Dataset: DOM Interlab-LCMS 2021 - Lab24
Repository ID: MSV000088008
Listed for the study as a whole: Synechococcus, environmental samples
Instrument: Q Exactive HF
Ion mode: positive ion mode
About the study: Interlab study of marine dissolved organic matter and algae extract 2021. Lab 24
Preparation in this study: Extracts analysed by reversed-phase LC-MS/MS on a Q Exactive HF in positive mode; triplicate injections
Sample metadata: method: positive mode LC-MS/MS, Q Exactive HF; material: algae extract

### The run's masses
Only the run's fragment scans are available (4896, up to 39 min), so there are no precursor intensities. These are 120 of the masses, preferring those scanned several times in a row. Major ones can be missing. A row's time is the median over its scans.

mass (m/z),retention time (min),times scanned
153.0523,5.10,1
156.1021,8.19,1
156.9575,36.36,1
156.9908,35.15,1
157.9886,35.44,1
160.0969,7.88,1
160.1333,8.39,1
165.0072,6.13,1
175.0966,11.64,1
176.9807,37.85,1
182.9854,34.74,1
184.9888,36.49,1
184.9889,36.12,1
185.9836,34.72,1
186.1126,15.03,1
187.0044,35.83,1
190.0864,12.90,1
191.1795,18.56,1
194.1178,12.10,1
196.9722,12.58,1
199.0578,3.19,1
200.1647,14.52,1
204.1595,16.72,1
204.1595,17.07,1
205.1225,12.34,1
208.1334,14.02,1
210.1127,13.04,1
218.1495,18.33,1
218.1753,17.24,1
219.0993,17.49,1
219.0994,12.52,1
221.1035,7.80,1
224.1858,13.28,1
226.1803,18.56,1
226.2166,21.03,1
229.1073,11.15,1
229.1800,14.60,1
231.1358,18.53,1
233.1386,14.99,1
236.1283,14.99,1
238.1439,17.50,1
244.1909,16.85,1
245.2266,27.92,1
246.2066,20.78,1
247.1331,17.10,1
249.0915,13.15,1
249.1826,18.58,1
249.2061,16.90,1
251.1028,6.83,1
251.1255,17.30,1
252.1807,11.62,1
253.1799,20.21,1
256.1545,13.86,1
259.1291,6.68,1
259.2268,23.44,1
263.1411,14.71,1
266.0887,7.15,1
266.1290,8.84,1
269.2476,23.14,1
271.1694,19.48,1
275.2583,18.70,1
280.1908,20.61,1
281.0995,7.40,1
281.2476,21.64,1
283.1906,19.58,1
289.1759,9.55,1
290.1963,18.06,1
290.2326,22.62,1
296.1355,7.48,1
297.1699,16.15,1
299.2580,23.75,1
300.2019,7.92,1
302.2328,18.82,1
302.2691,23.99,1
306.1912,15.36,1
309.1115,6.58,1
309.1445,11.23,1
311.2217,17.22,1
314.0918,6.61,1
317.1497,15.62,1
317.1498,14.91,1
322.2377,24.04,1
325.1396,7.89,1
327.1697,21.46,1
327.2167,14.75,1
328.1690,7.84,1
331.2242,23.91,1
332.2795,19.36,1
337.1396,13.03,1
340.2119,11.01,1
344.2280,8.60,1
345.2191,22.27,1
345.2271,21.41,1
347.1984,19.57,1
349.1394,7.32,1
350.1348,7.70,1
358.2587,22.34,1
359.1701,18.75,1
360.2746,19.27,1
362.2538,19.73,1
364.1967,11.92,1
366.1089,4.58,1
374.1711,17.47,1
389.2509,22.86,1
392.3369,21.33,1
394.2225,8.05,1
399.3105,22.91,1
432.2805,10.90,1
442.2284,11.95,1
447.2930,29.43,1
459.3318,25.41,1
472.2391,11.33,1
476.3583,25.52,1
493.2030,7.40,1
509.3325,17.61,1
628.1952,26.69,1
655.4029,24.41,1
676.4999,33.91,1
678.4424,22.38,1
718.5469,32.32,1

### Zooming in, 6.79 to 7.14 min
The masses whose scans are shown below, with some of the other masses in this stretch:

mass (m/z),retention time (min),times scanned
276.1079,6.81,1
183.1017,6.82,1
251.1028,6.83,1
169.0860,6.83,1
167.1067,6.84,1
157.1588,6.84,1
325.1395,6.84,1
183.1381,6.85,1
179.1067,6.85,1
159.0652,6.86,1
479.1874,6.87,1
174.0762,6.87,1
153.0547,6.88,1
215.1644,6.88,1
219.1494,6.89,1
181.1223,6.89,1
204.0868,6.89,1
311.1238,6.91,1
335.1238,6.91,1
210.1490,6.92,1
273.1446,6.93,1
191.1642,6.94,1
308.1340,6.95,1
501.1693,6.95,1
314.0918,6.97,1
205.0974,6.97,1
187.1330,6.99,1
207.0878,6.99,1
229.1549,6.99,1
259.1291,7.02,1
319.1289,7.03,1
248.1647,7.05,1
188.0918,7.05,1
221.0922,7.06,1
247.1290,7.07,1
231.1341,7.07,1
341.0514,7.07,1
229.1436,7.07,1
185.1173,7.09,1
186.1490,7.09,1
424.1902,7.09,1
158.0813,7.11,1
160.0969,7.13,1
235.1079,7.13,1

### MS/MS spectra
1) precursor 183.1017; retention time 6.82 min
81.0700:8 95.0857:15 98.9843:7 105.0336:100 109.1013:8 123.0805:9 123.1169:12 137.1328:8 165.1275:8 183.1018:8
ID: Likely formula C10H14O3 ([M+H]+, ion C10H15O3+).
Assigned peaks:
m/z 183.1018 C10H15O3+ (precursor)
m/z 123.0805 C8H11O+ (loss of C2H4O2)
m/z 109.1013 C8H13+ (loss of C2H2O3)
m/z 105.0336 C7H5O+
m/z 95.0857 C7H11+ (loss of C3H4O3)
m/z 81.0700 C6H9+

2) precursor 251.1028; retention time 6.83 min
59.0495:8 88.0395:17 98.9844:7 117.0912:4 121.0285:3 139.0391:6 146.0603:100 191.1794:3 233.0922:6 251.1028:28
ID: Likely formula C12H14N2O4 ([M+H]+, ion C12H15N2O4+).
Candidates for C12H14N2O4 [M+H]+, with the chance of each:
0.10 COC(=O)C(N)CC1(O)C(=O)Nc2ccccc21 (in silico)
0.90 none of these
Assigned peaks:
m/z 251.1028 C12H15N2O4+ (precursor)
m/z 233.0922 C12H13N2O3+ (loss of H2O)
m/z 146.0603 C9H8NO+
m/z 139.0391 C7H7O3+
m/z 88.0395 C3H6NO2+
m/z 59.0495 C3H7O+

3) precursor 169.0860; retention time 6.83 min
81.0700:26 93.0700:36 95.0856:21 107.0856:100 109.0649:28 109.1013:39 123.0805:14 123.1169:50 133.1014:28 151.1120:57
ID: Likely formula C9H12O3 ([M+H]+, ion C9H13O3+).
Assigned peaks:
m/z 123.0805 C8H11O+ (loss of CH2O2)
m/z 109.0649 C7H9O+ (loss of C2H4O2)
m/z 107.0856 C8H11+ (loss of CH2O3)
m/z 95.0856 C7H11+ (loss of C2H2O3)
m/z 93.0700 C7H9+ (loss of C2H4O3)
m/z 81.0700 C6H9+ (loss of C3H4O3)

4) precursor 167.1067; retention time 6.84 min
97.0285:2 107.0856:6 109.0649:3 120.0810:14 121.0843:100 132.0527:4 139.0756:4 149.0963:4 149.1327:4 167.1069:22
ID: Fragments with one fitting formula: 120.0810 C8H10N+, 107.0856 C8H11+. No formula scored well. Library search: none.

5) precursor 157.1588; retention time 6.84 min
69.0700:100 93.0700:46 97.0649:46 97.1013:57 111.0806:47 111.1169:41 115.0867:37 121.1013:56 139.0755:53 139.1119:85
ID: Likely formula C10H20O ([M+H]+, ion C10H21O+).

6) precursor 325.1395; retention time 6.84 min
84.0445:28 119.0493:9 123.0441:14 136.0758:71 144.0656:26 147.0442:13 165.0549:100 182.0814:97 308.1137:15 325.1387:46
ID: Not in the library, but it fragments like Glutamyltyrosine (NC(CCC(=O)NC(Cc1ccc(O)cc1)C(=O)O)C(=O)O) offset by +14.0157 = +CH2. Likely C15H20N2O6, observed as [M+H]+. Probably one more CH2 (methylated form or homolog); the site is not known. The formula is firmer than the structure.
Assigned peaks:
m/z 325.1387 C15H21N2O6+ (precursor)
m/z 308.1137 C15H18NO6+ (loss of NH3)
m/z 182.0814 C9H12NO3+
m/z 165.0549 C9H9O3+
m/z 147.0442 C9H7O2+
m/z 144.0656 C6H10NO3+
m/z 136.0758 C8H10NO+
m/z 123.0441 C7H7O2+
m/z 119.0493 C8H7O+
m/z 84.0445 C4H6NO+

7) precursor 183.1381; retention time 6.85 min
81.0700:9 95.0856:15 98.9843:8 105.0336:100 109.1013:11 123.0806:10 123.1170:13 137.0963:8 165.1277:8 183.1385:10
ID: Likely formula C11H18O2 ([M+H]+, ion C11H19O2+).

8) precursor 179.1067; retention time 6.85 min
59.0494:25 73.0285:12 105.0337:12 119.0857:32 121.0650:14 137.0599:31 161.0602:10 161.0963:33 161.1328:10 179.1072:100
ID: Ion formula C11H15O2+; adduct and structure open.
Assigned peaks:
m/z 179.1072 C11H15O2+ (precursor)
m/z 161.0963 C11H13O+ (loss of H2O)
m/z 137.0599 C8H9O2+ (loss of C3H6)
m/z 121.0650 C8H9O+ (loss of C3H6O)
m/z 119.0857 C9H11+ (loss of C2H4O2)
m/z 105.0337 C7H5O+ (loss of C4H10O)
m/z 73.0285 C3H5O2+
m/z 59.0494 C3H7O+

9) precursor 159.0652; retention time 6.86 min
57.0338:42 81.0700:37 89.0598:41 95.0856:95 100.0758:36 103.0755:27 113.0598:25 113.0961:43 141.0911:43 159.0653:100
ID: Likely formula C7H10O4 ([M+H]+, ion C7H11O4+).
Assigned peaks:
m/z 159.0653 C7H11O4+ (precursor)
m/z 113.0598 C6H9O2+ (loss of CH2O2)
m/z 103.0755 C5H11O2+ (loss of C2O2)
m/z 89.0598 C4H9O2+ (loss of C3H2O2)
m/z 81.0700 C6H9+ (loss of CH2O4)
m/z 57.0338 C3H5O+

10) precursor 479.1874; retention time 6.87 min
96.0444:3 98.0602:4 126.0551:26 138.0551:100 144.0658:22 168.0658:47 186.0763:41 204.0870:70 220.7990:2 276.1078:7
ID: Likely (NAG)(NAM)-None, CC(=O)NC1C(OC2C(CO)OC(O)C(NC(C)=O)C2OC(C)C(=O)O)OC(CO)C(O)C1O or a close isomer (C19H32N2O13, [M+H-H2O]+). Likely class: Organooxygen compounds.
Candidates, with the chance of each:
0.48 (NAG)(NAM)-None, CC(=O)NC1C(OC2C(CO)OC(O)C(NC(C)=O)C2OC(C)C(=O)O)OC(CO)C(O)C1O as [M+H-H2O]+
0.07 (NAG)(anNAM)-None, CC(=O)NC1C(OC2C3COC(O3)C(NC(C)=O)C2OC(C)C(=O)O)OC(CO)C(O)C1O as [M+H]+
0.07 beta-MurNAc-(1->4)-GlcpNAc, CC(=O)NC1C(O)OC(CO)C(OC2OC(CO)C(O)C(OC(C)C(=O)O)C2NC(C)=O)C1O as [M+H-H2O]+
0.03 CC(=O)NC1C(OC(=O)C(C)OC2C(O)C(CO)OC(O)C2NC(C)=O)OC(CO)C(O)C1O as [M+H-H2O]+
0.35 none of these
Assigned peaks:
m/z 276.1078 C11H18NO7+
m/z 204.0870 C8H14NO5+
m/z 186.0763 C8H12NO4+
m/z 168.0658 C8H10NO3+
m/z 144.0658 C6H10NO3+
m/z 138.0551 C7H8NO2+
m/z 126.0551 C6H8NO2+
m/z 98.0602 C5H8NO+

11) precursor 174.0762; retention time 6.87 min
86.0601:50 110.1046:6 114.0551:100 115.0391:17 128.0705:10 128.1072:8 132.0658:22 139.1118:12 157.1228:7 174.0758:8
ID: Likely formula C7H11NO4 ([M+H]+, ion C7H12NO4+).
Assigned peaks:
m/z 174.0758 C7H12NO4+ (precursor)
m/z 132.0658 C5H10NO3+ (loss of C2H2O)
m/z 128.0705 C6H10NO2+ (loss of CH2O2)
m/z 115.0391 C5H7O3+ (loss of C2H5NO)
m/z 114.0551 C5H8NO2+ (loss of C2H4O2)
m/z 86.0601 C4H8NO+ (loss of C3H4O3)

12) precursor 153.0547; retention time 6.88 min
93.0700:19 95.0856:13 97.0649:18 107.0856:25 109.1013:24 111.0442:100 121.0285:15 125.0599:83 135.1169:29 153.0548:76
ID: Likely formula C8H8O3 ([M+H]+, ion C8H9O3+).
Assigned peaks:
m/z 153.0548 C8H9O3+ (precursor)
m/z 125.0599 C7H9O2+ (loss of CO)
m/z 121.0285 C7H5O2+ (loss of CH4O)
m/z 111.0442 C6H7O2+ (loss of C2H2O)
m/z 97.0649 C6H9O+ (loss of C2O2)

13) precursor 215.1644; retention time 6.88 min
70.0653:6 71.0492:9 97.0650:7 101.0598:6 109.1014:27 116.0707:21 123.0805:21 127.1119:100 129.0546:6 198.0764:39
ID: Likely formula C12H22O3 ([M+H]+, ion C12H23O3+).
Assigned peaks:
m/z 129.0546 C6H9O3+ (loss of C6H14)
m/z 127.1119 C8H15O+ (loss of C4H8O2)
m/z 109.1014 C8H13+
m/z 101.0598 C5H9O2+
m/z 97.0650 C6H9O+
m/z 71.0492 C4H7O+

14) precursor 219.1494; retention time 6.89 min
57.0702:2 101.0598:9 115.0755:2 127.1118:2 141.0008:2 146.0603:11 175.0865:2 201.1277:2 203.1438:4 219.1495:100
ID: Best ion formula, uncertain: C13H19N2O+.

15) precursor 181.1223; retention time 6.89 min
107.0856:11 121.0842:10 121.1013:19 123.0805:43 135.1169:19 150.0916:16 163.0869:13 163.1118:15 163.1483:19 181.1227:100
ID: Ion formula C11H17O2+; adduct and structure open.
Candidates for C11H16O2 [M+H]+, with the chance of each:
0.09 Dihydroactinidiolide, CC1(C)CCCC2(C)OC(=O)C=C12
0.04 CC1=C(C)C2(C)CC(=O)OC2(C)C1
0.87 none of these
Assigned peaks:
m/z 181.1227 C11H17O2+ (precursor)
m/z 163.1118 C11H15O+ (loss of H2O)
m/z 135.1169 C10H15+ (loss of CH2O2)
m/z 123.0805 C8H11O+ (loss of C3H6O)
m/z 107.0856 C8H11+ (loss of C3H6O2)

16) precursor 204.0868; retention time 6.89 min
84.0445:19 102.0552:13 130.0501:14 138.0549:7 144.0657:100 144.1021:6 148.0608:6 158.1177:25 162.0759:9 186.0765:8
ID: Ion formula C8H14NO5+; adduct and structure open.
Assigned peaks:
m/z 186.0765 C8H12NO4+ (loss of H2O)
m/z 162.0759 C6H12NO4+ (loss of C2H2O)
m/z 148.0608 C5H10NO4+ (loss of C3H4O)
m/z 144.0657 C6H10NO3+ (loss of C2H4O2)
m/z 138.0549 C7H8NO2+
m/z 130.0501 C5H8NO3+ (loss of C3H6O2)
m/z 102.0552 C4H8NO2+
m/z 84.0445 C4H6NO+

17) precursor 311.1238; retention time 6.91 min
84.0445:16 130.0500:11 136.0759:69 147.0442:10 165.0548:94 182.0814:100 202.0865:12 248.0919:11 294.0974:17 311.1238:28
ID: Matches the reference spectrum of Glutamyltyrosine. Formula C14H18N2O6, ion [M+H]+, structure NC(CCC(=O)NC(Cc1ccc(O)cc1)C(=O)O)C(=O)O. Isomers are not excluded.
Assigned peaks:
m/z 311.1238 C14H19N2O6+ (precursor)
m/z 294.0974 C14H16NO6+ (loss of NH3)
m/z 248.0919 C13H14NO4+ (loss of CH5NO2)
m/z 202.0865 C12H12NO2+
m/z 182.0814 C9H12NO3+ (piece *NC(Cc1ccc(O)cc1)C(=O)O)
m/z 165.0548 C9H9O3+ (piece *C(Cc1ccc(O)cc1)C(=O)O)
m/z 147.0442 C9H7O2+
m/z 136.0759 C8H10NO+ tyrosine immonium
m/z 130.0500 C5H8NO3+ (piece *C(=O)CCC(N)C(=O)O)
m/z 84.0445 C4H6NO+

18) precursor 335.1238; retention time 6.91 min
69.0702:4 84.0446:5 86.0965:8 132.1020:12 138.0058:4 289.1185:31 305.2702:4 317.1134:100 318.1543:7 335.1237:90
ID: Best ion formula, uncertain: C16H19N2O6+. Another ion of the same compound would help confirm this.
Assigned peaks:
m/z 335.1237 C16H19N2O6+ (precursor)
m/z 317.1134 C16H17N2O5+ (loss of H2O)
m/z 289.1185 C15H17N2O4+ (loss of CH2O2)
m/z 132.1020 C6H14NO2+
m/z 86.0965 C5H12N+
m/z 84.0446 C4H6NO+

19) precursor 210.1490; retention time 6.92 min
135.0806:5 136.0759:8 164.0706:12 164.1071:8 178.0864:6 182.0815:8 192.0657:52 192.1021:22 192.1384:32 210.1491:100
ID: Likely formula C12H19NO2 ([M+H]+, ion C12H20NO2+).

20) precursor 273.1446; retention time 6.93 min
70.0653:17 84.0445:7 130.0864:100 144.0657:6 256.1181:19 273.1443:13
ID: Likely formula C12H20N2O5 ([M+H]+, ion C12H21N2O5+). Likely class: Carboxylic acids and derivatives.
Candidates for C12H20N2O5 [M+H]+, with the chance of each:
0.17 COC(=O)C(N)CCC(=O)N1CCCC1C(=O)OC (in silico)
0.83 none of these
Assigned peaks:
m/z 273.1443 C12H21N2O5+ (precursor)
m/z 256.1181 C12H18NO5+ (loss of NH3)
m/z 144.0657 C6H10NO3+
m/z 130.0864 C6H12NO2+
m/z 84.0445 C4H6NO+
m/z 70.0653 C4H8N+

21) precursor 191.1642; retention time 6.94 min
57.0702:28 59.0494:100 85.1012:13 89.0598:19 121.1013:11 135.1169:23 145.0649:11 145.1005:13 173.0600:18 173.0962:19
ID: Likely formula C10H22O3 ([M+H]+, ion C10H23O3+).
Assigned peaks:
m/z 89.0598 C4H9O2+
m/z 85.1012 C6H13+
m/z 59.0494 C3H7O+
m/z 57.0702 C4H9+

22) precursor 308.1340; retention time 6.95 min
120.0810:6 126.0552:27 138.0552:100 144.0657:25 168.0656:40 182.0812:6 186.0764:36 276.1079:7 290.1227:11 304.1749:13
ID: Tentatively COC1OC(CO)C(O)C(OC(C)C(=O)O)C1NC(C)=O or a related isomer (C12H21NO8, [M+H]+). Likely class: Organooxygen compounds.
Candidates for C12H21NO8 [M+H]+, with the chance of each:
0.28 COC1OC(CO)C(O)C(OC(C)C(=O)O)C1NC(C)=O
0.72 none of these
Assigned peaks:
m/z 276.1079 C11H18NO7+ (loss of CH4O)
m/z 186.0764 C8H12NO4+
m/z 182.0812 C9H12NO3+
m/z 168.0656 C8H10NO3+
m/z 144.0657 C6H10NO3+
m/z 138.0552 C7H8NO2+
m/z 126.0552 C6H8NO2+
m/z 120.0810 C8H10N+

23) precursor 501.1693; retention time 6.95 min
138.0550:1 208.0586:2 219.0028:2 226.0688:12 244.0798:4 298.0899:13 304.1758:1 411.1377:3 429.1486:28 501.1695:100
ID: Likely (NAG)(anNAM)-None, CC(=O)NC1C(OC2C3COC(O3)C(NC(C)=O)C2OC(C)C(=O)O)OC(CO)C(O)C1O (C19H30N2O12, [M+Na]+).
Candidates for C19H30N2O12 [M+Na]+, with the chance of each:
0.77 (NAG)(anNAM)-None, CC(=O)NC1C(OC2C3COC(O3)C(NC(C)=O)C2OC(C)C(=O)O)OC(CO)C(O)C1O
0.23 none of these
Assigned peaks:
m/z 501.1695 C19H30N2NaO12+ (precursor)
m/z 429.1486 C16H26N2NaO10+ (loss of C3H4O2)
m/z 411.1377 C16H24N2NaO9+ (loss of C3H6O3)
m/z 304.1758 C14H26NO6+
m/z 298.0899 C11H17NNaO7+
m/z 244.0798 C8H15NNaO6+
m/z 226.0688 C8H13NNaO5+
m/z 208.0586 C8H11NNaO4+
m/z 138.0550 C7H8NO2+

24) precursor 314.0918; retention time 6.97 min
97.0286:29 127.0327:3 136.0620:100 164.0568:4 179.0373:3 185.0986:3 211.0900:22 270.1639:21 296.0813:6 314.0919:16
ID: [M+H]+ of C11H15N5O4S; best candidate, uncertain: 5'-Deoxy-5'-(methylsulfinyl)adenosine, C[S+]([O-])CC1OC(n2cnc3c(N)ncnc32)C(O)C1O. Likely class: 5'-deoxyribonucleosides.
Candidates for C11H15N5O4S [M+H]+, with the chance of each:
0.69 5'-Deoxy-5'-(methylsulfinyl)adenosine, C[S+]([O-])CC1OC(n2cnc3c(N)ncnc32)C(O)C1O
0.31 none of these
Assigned peaks:
m/z 314.0919 C11H16N5O4S+ (precursor)
m/z 296.0813 C11H14N5O3S+ (loss of H2O)
m/z 211.0900 C10H15N2OS+
m/z 164.0568 C6H6N5O+
m/z 136.0620 C5H6N5+
m/z 97.0286 C5H5O2+

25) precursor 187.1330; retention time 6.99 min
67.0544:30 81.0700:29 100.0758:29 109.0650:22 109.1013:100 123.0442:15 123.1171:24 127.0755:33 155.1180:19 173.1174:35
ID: Likely formula C10H18O3 ([M+H]+, ion C10H19O3+).
Assigned peaks:
m/z 173.1174 C9H17O3+ (loss of CH2)
m/z 127.0755 C7H11O2+ (loss of C3H8O)
m/z 123.1171 C9H15+ (loss of CH2O2 + H2O)
m/z 109.1013 C8H13+ (loss of C2H6O3)
m/z 109.0650 C7H9O+
m/z 81.0700 C6H9+
m/z 67.0544 C5H7+

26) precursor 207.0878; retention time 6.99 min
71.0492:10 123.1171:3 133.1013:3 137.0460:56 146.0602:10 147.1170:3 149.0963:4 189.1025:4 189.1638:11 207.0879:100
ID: Likely formula C9H10N4O2 ([M+H]+, ion C9H11N4O2+).
Assigned peaks:
m/z 207.0879 C9H11N4O2+ (precursor)
m/z 137.0460 C5H5N4O+ (loss of C4H6O)
m/z 71.0492 C4H7O+

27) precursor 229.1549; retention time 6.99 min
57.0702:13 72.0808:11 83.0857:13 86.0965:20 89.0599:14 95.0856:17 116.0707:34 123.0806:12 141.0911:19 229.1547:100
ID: Likely formula C11H20N2O3 ([M+H]+, ion C11H21N2O3+).
Assigned peaks:
m/z 229.1547 C11H21N2O3+ (precursor)
m/z 141.0911 C8H13O2+ (loss of C3H8N2O)
m/z 123.0806 C8H11O+
m/z 116.0707 C5H10NO2+
m/z 95.0856 C7H11+
m/z 86.0965 C5H12N+
m/z 83.0857 C6H11+
m/z 72.0808 C4H10N+
m/z 57.0702 C4H9+

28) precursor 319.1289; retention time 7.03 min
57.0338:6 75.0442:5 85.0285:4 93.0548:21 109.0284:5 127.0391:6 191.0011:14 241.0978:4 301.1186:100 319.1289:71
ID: Ion formula C16H19N2O5+; adduct and structure open.
Assigned peaks:
m/z 319.1289 C16H19N2O5+ (precursor)
m/z 301.1186 C16H17N2O4+ (loss of H2O)
m/z 241.0978 C14H13N2O2+ (loss of C2H6O3)
m/z 127.0391 C6H7O3+
m/z 109.0284 C6H5O2+
m/z 93.0548 C3H9O3+
m/z 75.0442 C3H7O2+
m/z 57.0338 C3H5O+

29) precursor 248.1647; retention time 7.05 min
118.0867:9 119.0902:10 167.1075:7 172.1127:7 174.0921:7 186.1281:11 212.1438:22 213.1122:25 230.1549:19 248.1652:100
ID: Likely formula C15H21NO2 ([M+H]+, ion C15H22NO2+).
Assigned peaks:
m/z 248.1652 C15H22NO2+ (precursor)
m/z 230.1549 C15H20NO+ (loss of H2O)
m/z 212.1438 C15H18N+ (loss of 2 H2O)
m/z 186.1281 C13H16N+ (loss of C2H6O2)
m/z 174.0921 C11H12NO+ (loss of C4H10O)
m/z 172.1127 C12H14N+ (loss of C3H8O2)
m/z 167.1075 C10H15O2+ (loss of C5H7N)
m/z 118.0867 C5H12NO2+

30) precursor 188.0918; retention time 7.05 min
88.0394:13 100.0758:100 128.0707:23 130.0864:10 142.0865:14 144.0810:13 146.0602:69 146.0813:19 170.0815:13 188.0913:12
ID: Likely formula C8H13NO4 ([M+H]+, ion C8H14NO4+).
Assigned peaks:
m/z 188.0913 C8H14NO4+ (precursor)
m/z 170.0815 C8H12NO3+ (loss of H2O)
m/z 146.0813 C6H12NO3+ (loss of C2H2O)
m/z 142.0865 C7H12NO2+ (loss of CH2O2)
m/z 130.0864 C6H12NO2+ (loss of C2H2O2)
m/z 128.0707 C6H10NO2+ (loss of C2H4O2)
m/z 100.0758 C5H10NO+ (loss of C3H4O3)
m/z 88.0394 C3H6NO2+

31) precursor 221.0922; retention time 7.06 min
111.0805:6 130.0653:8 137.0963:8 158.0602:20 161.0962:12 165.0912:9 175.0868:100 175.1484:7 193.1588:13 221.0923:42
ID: Likely formula C11H12N2O3 ([M+H]+, ion C11H13N2O3+).
Candidates for C11H12N2O3 [M+H]+, with the chance of each:
0.47 Oxindolylalanine, NC(CC1C(=O)Nc2ccccc21)C(=O)O
0.53 none of these
Assigned peaks:
m/z 221.0923 C11H13N2O3+ (precursor)
m/z 175.0868 C10H11N2O+ (loss of CH2O2)
m/z 165.0912 C10H13O2+ (loss of CN2O)
m/z 158.0602 C10H8NO+ (loss of CH5NO2)
m/z 137.0963 C9H13O+ (loss of C2N2O2)
m/z 130.0653 C9H8N+ (loss of C2H5NO3)
m/z 111.0805 C7H11O+

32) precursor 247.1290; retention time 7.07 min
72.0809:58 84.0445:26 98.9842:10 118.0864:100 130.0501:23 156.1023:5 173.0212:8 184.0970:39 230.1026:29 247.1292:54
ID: [M+H]+ of C10H18N2O5; best candidate, uncertain: gamma-glutamylvaline, CC(C)C(NC(=O)CCC(N)C(=O)O)C(=O)O.
Candidates for C10H18N2O5 [M+H]+, with the chance of each:
0.69 gamma-glutamylvaline, CC(C)C(NC(=O)CCC(N)C(=O)O)C(=O)O
0.04 2-amino-5-[[(1S)-1-carboxybutyl]amino]-5-oxopentanoic acid, CCCC(NC(=O)CCC(N)C(=O)O)C(=O)O
0.27 none of these
Assigned peaks:
m/z 247.1292 C10H19N2O5+ (precursor)
m/z 230.1026 C10H16NO5+ (loss of NH3)
m/z 184.0970 C9H14NO3+ (loss of CH5NO2)
m/z 156.1023 C8H14NO2+ (loss of C2H5NO3)
m/z 130.0501 C5H8NO3+
m/z 118.0864 C5H12NO2+
m/z 84.0445 C4H6NO+
m/z 72.0809 C4H10N+

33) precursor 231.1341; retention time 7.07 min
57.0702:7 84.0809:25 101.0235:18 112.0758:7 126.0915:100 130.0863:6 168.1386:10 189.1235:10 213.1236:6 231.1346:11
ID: Likely formula C10H18N2O4 ([M+H]+, ion C10H19N2O4+).
Candidates for C10H18N2O4 [M+H]+, with the chance of each:
0.50 N,N'-Diacetyl-lysine, CC(=O)NCCCCC(NC(C)=O)C(=O)O
0.50 none of these
Assigned peaks:
m/z 231.1346 C10H19N2O4+ (precursor)
m/z 213.1236 C10H17N2O3+ (loss of H2O)
m/z 189.1235 C8H17N2O3+ (loss of C2H2O)
m/z 130.0863 C6H12NO2+
m/z 126.0915 C7H12NO+
m/z 112.0758 C6H10NO+
m/z 101.0235 C4H5O3+
m/z 84.0809 C5H10N+
m/z 57.0702 C4H9+

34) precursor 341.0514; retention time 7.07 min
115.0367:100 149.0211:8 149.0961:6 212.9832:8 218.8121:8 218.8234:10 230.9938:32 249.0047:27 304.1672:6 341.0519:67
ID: Tentatively O=S(=O)(O)CC1OC(OCC(O)CO)C(O)C(O)C1O or a related isomer (C9H18O10S, [M+Na]+). Likely class: Glycerolipids.
Assigned peaks:
m/z 341.0519 C9H18NaO10S+ (precursor)
m/z 249.0047 C6H10NaO7S+ (loss of C3H8O3)
m/z 115.0367 C3H8NaO3+

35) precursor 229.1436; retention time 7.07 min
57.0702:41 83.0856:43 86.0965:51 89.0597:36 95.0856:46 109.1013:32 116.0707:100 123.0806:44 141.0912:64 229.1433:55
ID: Losses from the precursor: C6H10O4 to 83.0856. Fragments with one fitting formula: 141.0912 C8H13O2+, 123.0806 C8H11O+, 109.1013 C8H13+, 95.0856 C7H11+, 89.0597 C4H9O2+, 86.0965 C5H12N+, 83.0856 C6H11+, 57.0702 C4H9+. No formula scored well. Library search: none.

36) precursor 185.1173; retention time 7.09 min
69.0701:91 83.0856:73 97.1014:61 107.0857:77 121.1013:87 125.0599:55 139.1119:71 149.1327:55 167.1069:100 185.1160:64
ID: Likely formula C10H16O3 ([M+H]+, ion C10H17O3+).
Assigned peaks:
m/z 185.1160 C10H17O3+ (precursor)
m/z 167.1069 C10H15O2+ (loss of H2O)
m/z 139.1119 C9H15O+ (loss of CH2O2)
m/z 125.0599 C7H9O2+ (loss of C3H8O)
m/z 107.0857 C8H11+ (loss of C2H6O3)
m/z 97.1014 C7H13+ (loss of C3H4O3)
m/z 83.0856 C6H11+
m/z 69.0701 C5H9+

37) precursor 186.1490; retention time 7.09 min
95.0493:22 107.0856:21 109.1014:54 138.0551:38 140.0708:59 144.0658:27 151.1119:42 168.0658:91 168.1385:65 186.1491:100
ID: Likely formula C10H19NO2 ([M+H]+, ion C10H20NO2+).
Candidates for C10H19NO2 [M+H]+, with the chance of each:
0.27 Atagabalin, CC1CC(CN)(CC(=O)O)CC1C
0.73 none of these
Assigned peaks:
m/z 186.1491 C10H20NO2+ (precursor)
m/z 168.1385 C10H18NO+ (loss of H2O)
m/z 151.1119 C10H15O+ (loss of H2O + NH3)
m/z 109.1014 C8H13+ (loss of C2H7NO2)
m/z 107.0856 C8H11+
m/z 95.0493 C6H7O+

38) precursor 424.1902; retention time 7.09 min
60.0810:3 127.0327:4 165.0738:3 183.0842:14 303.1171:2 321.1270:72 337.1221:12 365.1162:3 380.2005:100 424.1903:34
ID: Ion formula C20H30N3O5S+; adduct and structure open. Likely class: Lactams.
Assigned peaks:
m/z 424.1903 C20H30N3O5S+ (precursor)
m/z 380.2005 C19H30N3O3S+ (loss of CO2)
m/z 337.1221 C16H21N2O4S+ (loss of C4H9NO)
m/z 321.1270 C16H21N2O3S+
m/z 183.0842 C10H15OS+

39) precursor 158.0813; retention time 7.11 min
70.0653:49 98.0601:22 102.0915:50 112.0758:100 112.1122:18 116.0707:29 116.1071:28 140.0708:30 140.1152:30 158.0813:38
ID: Likely formula C7H11NO3 ([M+H]+, ion C7H12NO3+).
Candidates for C7H11NO3 [M+H]+, with the chance of each:
0.20 N-acetylproline, CC(=O)N1CCCC1C(=O)O
0.80 none of these
Assigned peaks:
m/z 158.0813 C7H12NO3+ (precursor)
m/z 140.0708 C7H10NO2+ (loss of H2O)
m/z 116.0707 C5H10NO2+ (loss of C2H2O)
m/z 112.0758 C6H10NO+ (loss of CH2O2)
m/z 102.0915 C5H12NO+ (loss of C2O2)
m/z 98.0601 C5H8NO+ (loss of C2H4O2)
m/z 70.0653 C4H8N+ (loss of C3H4O3)

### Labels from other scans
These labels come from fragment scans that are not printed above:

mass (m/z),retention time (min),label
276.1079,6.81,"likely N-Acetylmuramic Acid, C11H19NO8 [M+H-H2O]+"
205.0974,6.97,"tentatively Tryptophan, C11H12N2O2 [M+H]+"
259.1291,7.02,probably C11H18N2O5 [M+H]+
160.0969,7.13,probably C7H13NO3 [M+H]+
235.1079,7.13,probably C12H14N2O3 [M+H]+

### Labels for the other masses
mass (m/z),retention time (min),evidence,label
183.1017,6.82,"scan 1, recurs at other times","probably C10H14O3 [M+H]+ (perhaps background, or a peak's tail)"
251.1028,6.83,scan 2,probably C12H14N2O4 [M+H]+
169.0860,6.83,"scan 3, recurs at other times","probably C9H12O3 [M+H]+ (perhaps background, or a peak's tail)"
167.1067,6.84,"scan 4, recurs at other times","no label (perhaps background, or a peak's tail)"
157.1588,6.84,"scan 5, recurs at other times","probably C10H20O [M+H]+ (perhaps background, or a peak's tail)"
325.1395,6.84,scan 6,probably C15H20N2O6 [M+H]+
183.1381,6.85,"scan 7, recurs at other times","probably C11H18O2 [M+H]+ (perhaps background, or a peak's tail)"
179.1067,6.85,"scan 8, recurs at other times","C11H15O2+ (perhaps background, or a peak's tail)"
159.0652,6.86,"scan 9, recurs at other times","probably C7H10O4 [M+H]+ (perhaps background, or a peak's tail)"
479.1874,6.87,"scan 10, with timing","likely (NAG)(NAM)-None or an isomer, C19H32N2O13 [M+H-H2O]+, though it may just be [M+H]+ of the molecule that gives 501.1693 (likely (NAG)(anNAM)-None)"
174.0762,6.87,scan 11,probably C7H11NO4 [M+H]+
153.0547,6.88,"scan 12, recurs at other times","probably C8H8O3 [M+H]+ (perhaps background, or a peak's tail)"
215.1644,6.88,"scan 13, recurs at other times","probably C12H22O3 [M+H]+ (perhaps background, or a peak's tail)"
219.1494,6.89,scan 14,tentatively C13H19N2O+
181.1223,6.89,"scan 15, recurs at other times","C11H17O2+ (perhaps background, or a peak's tail)"
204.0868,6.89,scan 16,C8H14NO5+
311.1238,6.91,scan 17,"putatively Glutamyltyrosine, C14H18N2O6 [M+H]+"
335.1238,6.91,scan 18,tentatively C16H19N2O6+
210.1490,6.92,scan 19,probably C12H19NO2 [M+H]+
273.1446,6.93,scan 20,probably C12H20N2O5 [M+H]+
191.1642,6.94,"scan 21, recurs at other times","probably C10H22O3 [M+H]+ (perhaps background, or a peak's tail)"
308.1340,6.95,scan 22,"tentatively COC1OC(CO)C(O)C(OC(C)C(=O)O)C1NC(C)=O or an isomer, C12H21NO8 [M+H]+"
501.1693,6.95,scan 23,"likely (NAG)(anNAM)-None, C19H30N2O12 [M+Na]+"
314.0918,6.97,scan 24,"tentatively 5'-Deoxy-5'-(methylsulfinyl)adenosine, C11H15N5O4S [M+H]+"
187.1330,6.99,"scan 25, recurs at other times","probably C10H18O3 [M+H]+ (perhaps background, or a peak's tail)"
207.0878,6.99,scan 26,probably C9H10N4O2 [M+H]+
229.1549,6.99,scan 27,probably C11H20N2O3 [M+H]+
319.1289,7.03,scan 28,C16H19N2O5+
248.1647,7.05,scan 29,probably C15H21NO2 [M+H]+
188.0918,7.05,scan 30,probably C8H13NO4 [M+H]+
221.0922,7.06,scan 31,probably C11H12N2O3 [M+H]+
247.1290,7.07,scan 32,"tentatively gamma-glutamylvaline, C10H18N2O5 [M+H]+"
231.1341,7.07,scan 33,probably C10H18N2O4 [M+H]+
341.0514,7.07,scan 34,"tentatively O=S(=O)(O)CC1OC(OCC(O)CO)C(O)C(O)C1O or an isomer, C9H18O10S [M+Na]+"
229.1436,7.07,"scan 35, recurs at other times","no label (perhaps background, or a peak's tail)"
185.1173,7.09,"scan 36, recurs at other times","probably C10H16O3 [M+H]+ (perhaps background, or a peak's tail)"
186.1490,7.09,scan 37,probably C10H19NO2 [M+H]+
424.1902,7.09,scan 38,C20H30N3O5S+
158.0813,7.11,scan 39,probably C7H11NO3 [M+H]+